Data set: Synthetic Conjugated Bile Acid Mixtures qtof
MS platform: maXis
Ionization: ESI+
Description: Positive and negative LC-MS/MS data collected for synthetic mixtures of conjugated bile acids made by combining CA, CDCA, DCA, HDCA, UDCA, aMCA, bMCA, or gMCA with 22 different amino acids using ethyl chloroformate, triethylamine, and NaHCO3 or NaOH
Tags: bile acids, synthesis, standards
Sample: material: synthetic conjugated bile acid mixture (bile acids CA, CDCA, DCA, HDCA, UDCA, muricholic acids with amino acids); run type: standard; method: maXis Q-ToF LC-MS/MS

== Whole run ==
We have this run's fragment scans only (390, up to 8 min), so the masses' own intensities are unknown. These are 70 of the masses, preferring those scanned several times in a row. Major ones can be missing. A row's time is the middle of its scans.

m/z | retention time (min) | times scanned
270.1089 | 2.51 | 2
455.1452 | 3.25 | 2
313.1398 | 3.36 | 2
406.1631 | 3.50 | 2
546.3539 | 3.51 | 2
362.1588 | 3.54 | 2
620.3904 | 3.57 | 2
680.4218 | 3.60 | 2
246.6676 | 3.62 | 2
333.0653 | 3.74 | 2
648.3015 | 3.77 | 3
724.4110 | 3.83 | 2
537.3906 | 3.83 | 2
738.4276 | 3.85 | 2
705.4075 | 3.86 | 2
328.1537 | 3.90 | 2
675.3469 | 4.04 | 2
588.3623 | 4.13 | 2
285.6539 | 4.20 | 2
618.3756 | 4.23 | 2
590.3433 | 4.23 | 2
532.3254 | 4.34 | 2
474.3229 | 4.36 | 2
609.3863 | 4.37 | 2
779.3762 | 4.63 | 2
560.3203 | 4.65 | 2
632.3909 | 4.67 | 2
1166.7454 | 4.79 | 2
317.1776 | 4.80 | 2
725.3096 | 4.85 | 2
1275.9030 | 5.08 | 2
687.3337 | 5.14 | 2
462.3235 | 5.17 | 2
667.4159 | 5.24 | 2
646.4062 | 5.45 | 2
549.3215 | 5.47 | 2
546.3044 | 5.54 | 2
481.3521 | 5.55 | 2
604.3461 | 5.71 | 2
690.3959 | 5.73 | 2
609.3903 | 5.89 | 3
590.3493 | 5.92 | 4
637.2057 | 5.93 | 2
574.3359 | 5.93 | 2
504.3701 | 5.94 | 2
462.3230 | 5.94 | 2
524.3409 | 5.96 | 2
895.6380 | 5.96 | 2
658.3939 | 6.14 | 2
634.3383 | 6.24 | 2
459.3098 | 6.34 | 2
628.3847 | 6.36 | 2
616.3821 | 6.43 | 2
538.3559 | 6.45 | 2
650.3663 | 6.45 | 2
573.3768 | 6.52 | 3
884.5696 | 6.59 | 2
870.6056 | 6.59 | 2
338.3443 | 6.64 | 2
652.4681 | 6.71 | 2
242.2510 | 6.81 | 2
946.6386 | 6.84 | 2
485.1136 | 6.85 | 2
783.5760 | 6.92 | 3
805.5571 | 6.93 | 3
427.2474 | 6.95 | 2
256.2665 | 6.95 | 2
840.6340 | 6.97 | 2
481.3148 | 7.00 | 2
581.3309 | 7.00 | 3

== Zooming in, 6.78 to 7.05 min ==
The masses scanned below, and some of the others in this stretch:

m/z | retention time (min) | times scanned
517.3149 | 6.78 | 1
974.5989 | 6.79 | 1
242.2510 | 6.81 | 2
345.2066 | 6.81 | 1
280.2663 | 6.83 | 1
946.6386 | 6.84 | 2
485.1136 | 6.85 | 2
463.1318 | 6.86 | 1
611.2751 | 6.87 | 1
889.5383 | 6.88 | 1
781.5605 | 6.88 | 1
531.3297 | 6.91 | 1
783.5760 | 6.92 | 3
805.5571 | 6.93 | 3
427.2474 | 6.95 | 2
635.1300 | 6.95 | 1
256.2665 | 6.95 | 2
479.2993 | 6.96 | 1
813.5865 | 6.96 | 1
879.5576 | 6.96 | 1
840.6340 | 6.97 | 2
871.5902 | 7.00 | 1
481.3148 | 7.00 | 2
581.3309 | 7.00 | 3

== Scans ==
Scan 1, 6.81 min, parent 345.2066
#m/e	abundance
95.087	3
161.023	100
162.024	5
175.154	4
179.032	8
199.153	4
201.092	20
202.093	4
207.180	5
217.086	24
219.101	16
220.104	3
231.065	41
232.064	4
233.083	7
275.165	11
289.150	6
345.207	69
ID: Best ion formula, uncertain: C21H29O4+. This scan alone may not settle the call.

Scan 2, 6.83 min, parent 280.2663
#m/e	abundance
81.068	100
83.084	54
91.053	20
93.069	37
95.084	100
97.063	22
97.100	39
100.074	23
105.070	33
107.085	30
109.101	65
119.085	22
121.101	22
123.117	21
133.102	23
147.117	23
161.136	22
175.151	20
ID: Composition C18H34NO+; not identified further. This scan alone may not settle the call.

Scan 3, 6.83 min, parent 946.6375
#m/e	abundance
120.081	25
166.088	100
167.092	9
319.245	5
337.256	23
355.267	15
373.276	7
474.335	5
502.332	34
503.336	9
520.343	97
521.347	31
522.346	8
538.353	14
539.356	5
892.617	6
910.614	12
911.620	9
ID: Precursor loses 2 H2O to 910.614. By mass alone: 120.081 C8H10N+. Possible markers: 120.081 (phenylalanine immonium). No formula scored well. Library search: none.

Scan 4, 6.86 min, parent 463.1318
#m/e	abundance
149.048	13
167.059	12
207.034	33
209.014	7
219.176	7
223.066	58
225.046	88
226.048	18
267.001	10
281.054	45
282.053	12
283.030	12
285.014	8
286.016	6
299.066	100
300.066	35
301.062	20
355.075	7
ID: Likely siloxane background ion. Confidence 0.92.

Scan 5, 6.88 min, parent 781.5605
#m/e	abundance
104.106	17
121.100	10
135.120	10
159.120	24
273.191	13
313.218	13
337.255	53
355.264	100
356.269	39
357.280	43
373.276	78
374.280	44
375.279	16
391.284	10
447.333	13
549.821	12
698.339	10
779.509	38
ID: Composition C48H77O8+; not identified further. Confidence 0.98. Likely class: Steroids and steroid derivatives.
Peak formulas, by exact mass: 313.218 C21H29O2+ | 337.255 C24H33O+ | 355.264 C24H35O2+ | 357.280 C24H37O2+ | 373.276 C24H37O3+ | 391.284 C24H39O4+ | 447.333 C24H47O7+

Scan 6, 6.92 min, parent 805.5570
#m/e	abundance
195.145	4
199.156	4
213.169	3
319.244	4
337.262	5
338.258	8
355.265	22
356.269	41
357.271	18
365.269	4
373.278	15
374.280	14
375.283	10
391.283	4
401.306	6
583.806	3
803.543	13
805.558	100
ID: Best ion formula, uncertain: C48H78NaO8+. This ion alone may not settle the call. Confidence 0.71.
Peak formulas, by exact mass: 319.244 C24H31+ | 337.262 C17H37O6+ | 373.278 C24H37O3+ | 391.283 C22H40NaO4+ | 805.558 C48H78NaO8+ (precursor)

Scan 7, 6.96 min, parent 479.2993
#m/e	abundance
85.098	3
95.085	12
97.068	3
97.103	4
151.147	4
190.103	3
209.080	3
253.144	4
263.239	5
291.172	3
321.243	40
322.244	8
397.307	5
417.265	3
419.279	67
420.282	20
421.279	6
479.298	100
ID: Best ion formula, uncertain: C25H44NaO7+. Confidence 0.52.
Peak formulas, by exact mass: 95.085 C7H11+ | 97.103 C7H13+ | 209.080 C9H14NaO4+ | 263.239 C18H31O+ | 419.279 C23H40NaO5+ loss of C2H4O2 | 479.298 C25H44NaO7+ (precursor)

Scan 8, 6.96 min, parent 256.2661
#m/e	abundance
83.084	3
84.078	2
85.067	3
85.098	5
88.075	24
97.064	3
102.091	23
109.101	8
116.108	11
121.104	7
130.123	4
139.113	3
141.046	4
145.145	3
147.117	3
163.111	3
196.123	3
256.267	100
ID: C16H34NO+; most likely C16H33NO as [M+H]+. No structure assigned. This scan alone may not settle the call. Confidence 0.74.
Peak formulas, by exact mass: 88.075 C4H10NO+ loss of C12H24 | 97.064 C6H9O+ | 102.091 C5H12NO+ loss of C11H22 | 109.101 C8H13+ | 116.108 C6H14NO+ loss of C10H20 | 130.123 C7H16NO+ loss of C9H18 | 139.113 C9H15O+ | 256.267 C16H34NO+ (precursor)

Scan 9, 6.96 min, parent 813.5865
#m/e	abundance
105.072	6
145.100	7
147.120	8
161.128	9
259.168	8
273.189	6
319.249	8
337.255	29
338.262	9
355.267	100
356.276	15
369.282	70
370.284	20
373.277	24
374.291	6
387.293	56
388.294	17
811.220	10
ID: [M+H]+ of C49H80O9; a weak lead is COC(=O)CCC(C)C1CCC2C3C(O)CC4CC(OC(=O)CCC(C)C5CCC6C7C(O)CC8CC(O)CCC8(C)C7CC(O)C56C)CCC4(C)C3CC(O)C12C or something close to it. Confidence 0.50. Likely class: Steroids and steroid derivatives.
Structure candidates for C49H80O9 [M+H]+, most likely first: COC(=O)CCC(C)C1CCC2C3C(O)CC4CC(OC(=O)CCC(C)C5CCC6C7C(O)CC8CC(O)CCC8(C)C7CC(O)C56C)CCC4(C)C3CC(O)C12C 40% | CCCC(C)C1CCC2C3C(O)CC4(C(=O)OC5CCC6(C)C(C5)CC(O)C5C6CC(O)C6(C)C(C(C)CCC(=O)O)CCC56)CC(O)CCC4(C)C3CC(O)C12C 27% | not listed 33%
Peak formulas, by exact mass: 105.072 C8H9+ | 319.249 C17H35O5+ | 337.255 C24H33O+ | 355.267 C24H35O2+ | 369.282 C25H37O2+ | 373.277 C24H37O3+ | 387.293 C25H39O3+

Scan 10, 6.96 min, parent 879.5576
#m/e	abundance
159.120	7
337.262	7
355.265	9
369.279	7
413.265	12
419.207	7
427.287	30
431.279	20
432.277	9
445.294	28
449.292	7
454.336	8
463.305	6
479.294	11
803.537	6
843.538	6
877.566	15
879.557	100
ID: Precursor loses 2 H2O to 843.538. No formula scored well. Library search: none.

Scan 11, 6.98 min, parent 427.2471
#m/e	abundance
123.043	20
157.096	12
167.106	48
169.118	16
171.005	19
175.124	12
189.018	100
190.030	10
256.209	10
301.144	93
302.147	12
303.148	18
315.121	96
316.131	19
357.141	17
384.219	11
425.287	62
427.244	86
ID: Composition C24H36NaO5+; not identified further. Confidence 0.92.
Structure candidates for C24H36O5 [M+Na]+, most likely first: 2-O-octanoyl 1-O-octyl benzene-1,2-dicarboxylate, CCCCCCCCOC(=O)c1ccccc1C(=O)OC(=O)CCCCCCC 20% | not listed 80%
Peak formulas, by exact mass: 123.043 C5H8NaO2+ | 167.106 C8H16NaO2+ | 315.121 C16H20NaO5+ loss of C8H16 | 427.244 C24H36NaO5+ (precursor)

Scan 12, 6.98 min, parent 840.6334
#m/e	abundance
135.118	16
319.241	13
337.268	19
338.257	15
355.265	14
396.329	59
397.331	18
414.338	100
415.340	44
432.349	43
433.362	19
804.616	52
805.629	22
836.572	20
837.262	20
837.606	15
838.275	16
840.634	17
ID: Precursor loses 2 H2O to 804.616. By mass alone: 135.118 C10H15+. No formula scored well. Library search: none.

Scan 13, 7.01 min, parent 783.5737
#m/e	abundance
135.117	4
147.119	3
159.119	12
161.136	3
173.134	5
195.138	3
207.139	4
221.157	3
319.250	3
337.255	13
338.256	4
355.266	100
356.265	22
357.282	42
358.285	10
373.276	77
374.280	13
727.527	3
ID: Best ion formula, uncertain: C48H79O8+. Confidence 0.70.
Structure candidates for C48H78O8 [M+H]+, most likely first: CC(CCC(=O)O)C1CCC2C3C(O)CC4CC(OC(=O)CCC(C)C5CCC6C7C(O)CC8CC(O)CCC8(C)C7CC(O)C56C)CCC4(C)C3CCC12C 40% | CC(CCC(=O)OC1CCC2(C)C(C1)CC(O)C1C2CC(O)C2(C)C(C(C)CCC(=O)O)CCC12)C1CCC2C3CCC4CC(O)CCC4(C)C3CC(O)C12C 6% | CC(CCC(=O)OC1CCC2(C)C(C1)CC(O)C1C2CC(O)C2(C)C(C(C)CCC(=O)O)CCC12)C1CCC2C3C(O)CC4CC(O)CCC4(C)C3CCC12C 5% | not listed 49%
Peak formulas, by exact mass: 135.117 C10H15+ | 173.134 C13H17+ | 337.255 C24H33O+ | 355.266 C24H35O2+ | 357.282 C24H37O2+ | 373.276 C24H37O3+

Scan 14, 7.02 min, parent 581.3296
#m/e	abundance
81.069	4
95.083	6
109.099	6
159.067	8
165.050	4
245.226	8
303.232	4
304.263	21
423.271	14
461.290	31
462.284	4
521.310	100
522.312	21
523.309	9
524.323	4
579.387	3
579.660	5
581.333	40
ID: C29H50NaO10+; most likely C29H50O10 as [M+Na]+. No structure assigned. This scan alone may not settle the call. Confidence 0.93.
Peak formulas, by exact mass: 423.271 C22H40NaO6+ loss of C7H10O4 | 521.310 C27H46NaO8+ loss of C2H4O2 | 581.333 C29H50NaO10+ (precursor)

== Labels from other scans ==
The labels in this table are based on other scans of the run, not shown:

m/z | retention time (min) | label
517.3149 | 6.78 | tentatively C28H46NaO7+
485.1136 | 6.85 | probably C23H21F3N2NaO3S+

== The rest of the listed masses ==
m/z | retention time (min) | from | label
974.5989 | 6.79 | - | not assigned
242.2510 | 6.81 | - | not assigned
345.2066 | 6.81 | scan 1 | tentatively C21H29O4+
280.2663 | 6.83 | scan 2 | probably C18H34NO+
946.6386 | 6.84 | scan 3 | not assigned
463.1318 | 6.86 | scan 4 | probably a siloxane background ion
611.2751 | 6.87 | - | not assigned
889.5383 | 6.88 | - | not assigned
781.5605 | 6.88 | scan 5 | C48H77O8+
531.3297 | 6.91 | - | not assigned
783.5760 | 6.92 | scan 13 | tentatively C48H79O8+
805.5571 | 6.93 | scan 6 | tentatively C48H78NaO8+
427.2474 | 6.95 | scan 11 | C24H36NaO5+
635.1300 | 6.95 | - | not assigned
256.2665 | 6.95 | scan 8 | probably C16H33NO [M+H]+
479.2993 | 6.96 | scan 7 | tentatively C25H44NaO7+
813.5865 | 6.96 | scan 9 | tentatively COC(=O)CCC(C)C1CCC2C3C(O)CC4CC(OC(=O)CCC(C)C5CCC6C7C(O)CC8CC(O)CCC8(C)C7CC(O)C56C)CCC4(C)C3CC(O)C12C or an isomer, C49H80O9 [M+H]+
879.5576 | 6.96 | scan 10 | not assigned
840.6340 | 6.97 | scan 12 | not assigned
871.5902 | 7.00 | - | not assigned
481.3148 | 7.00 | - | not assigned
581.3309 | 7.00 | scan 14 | probably C29H50O10 [M+Na]+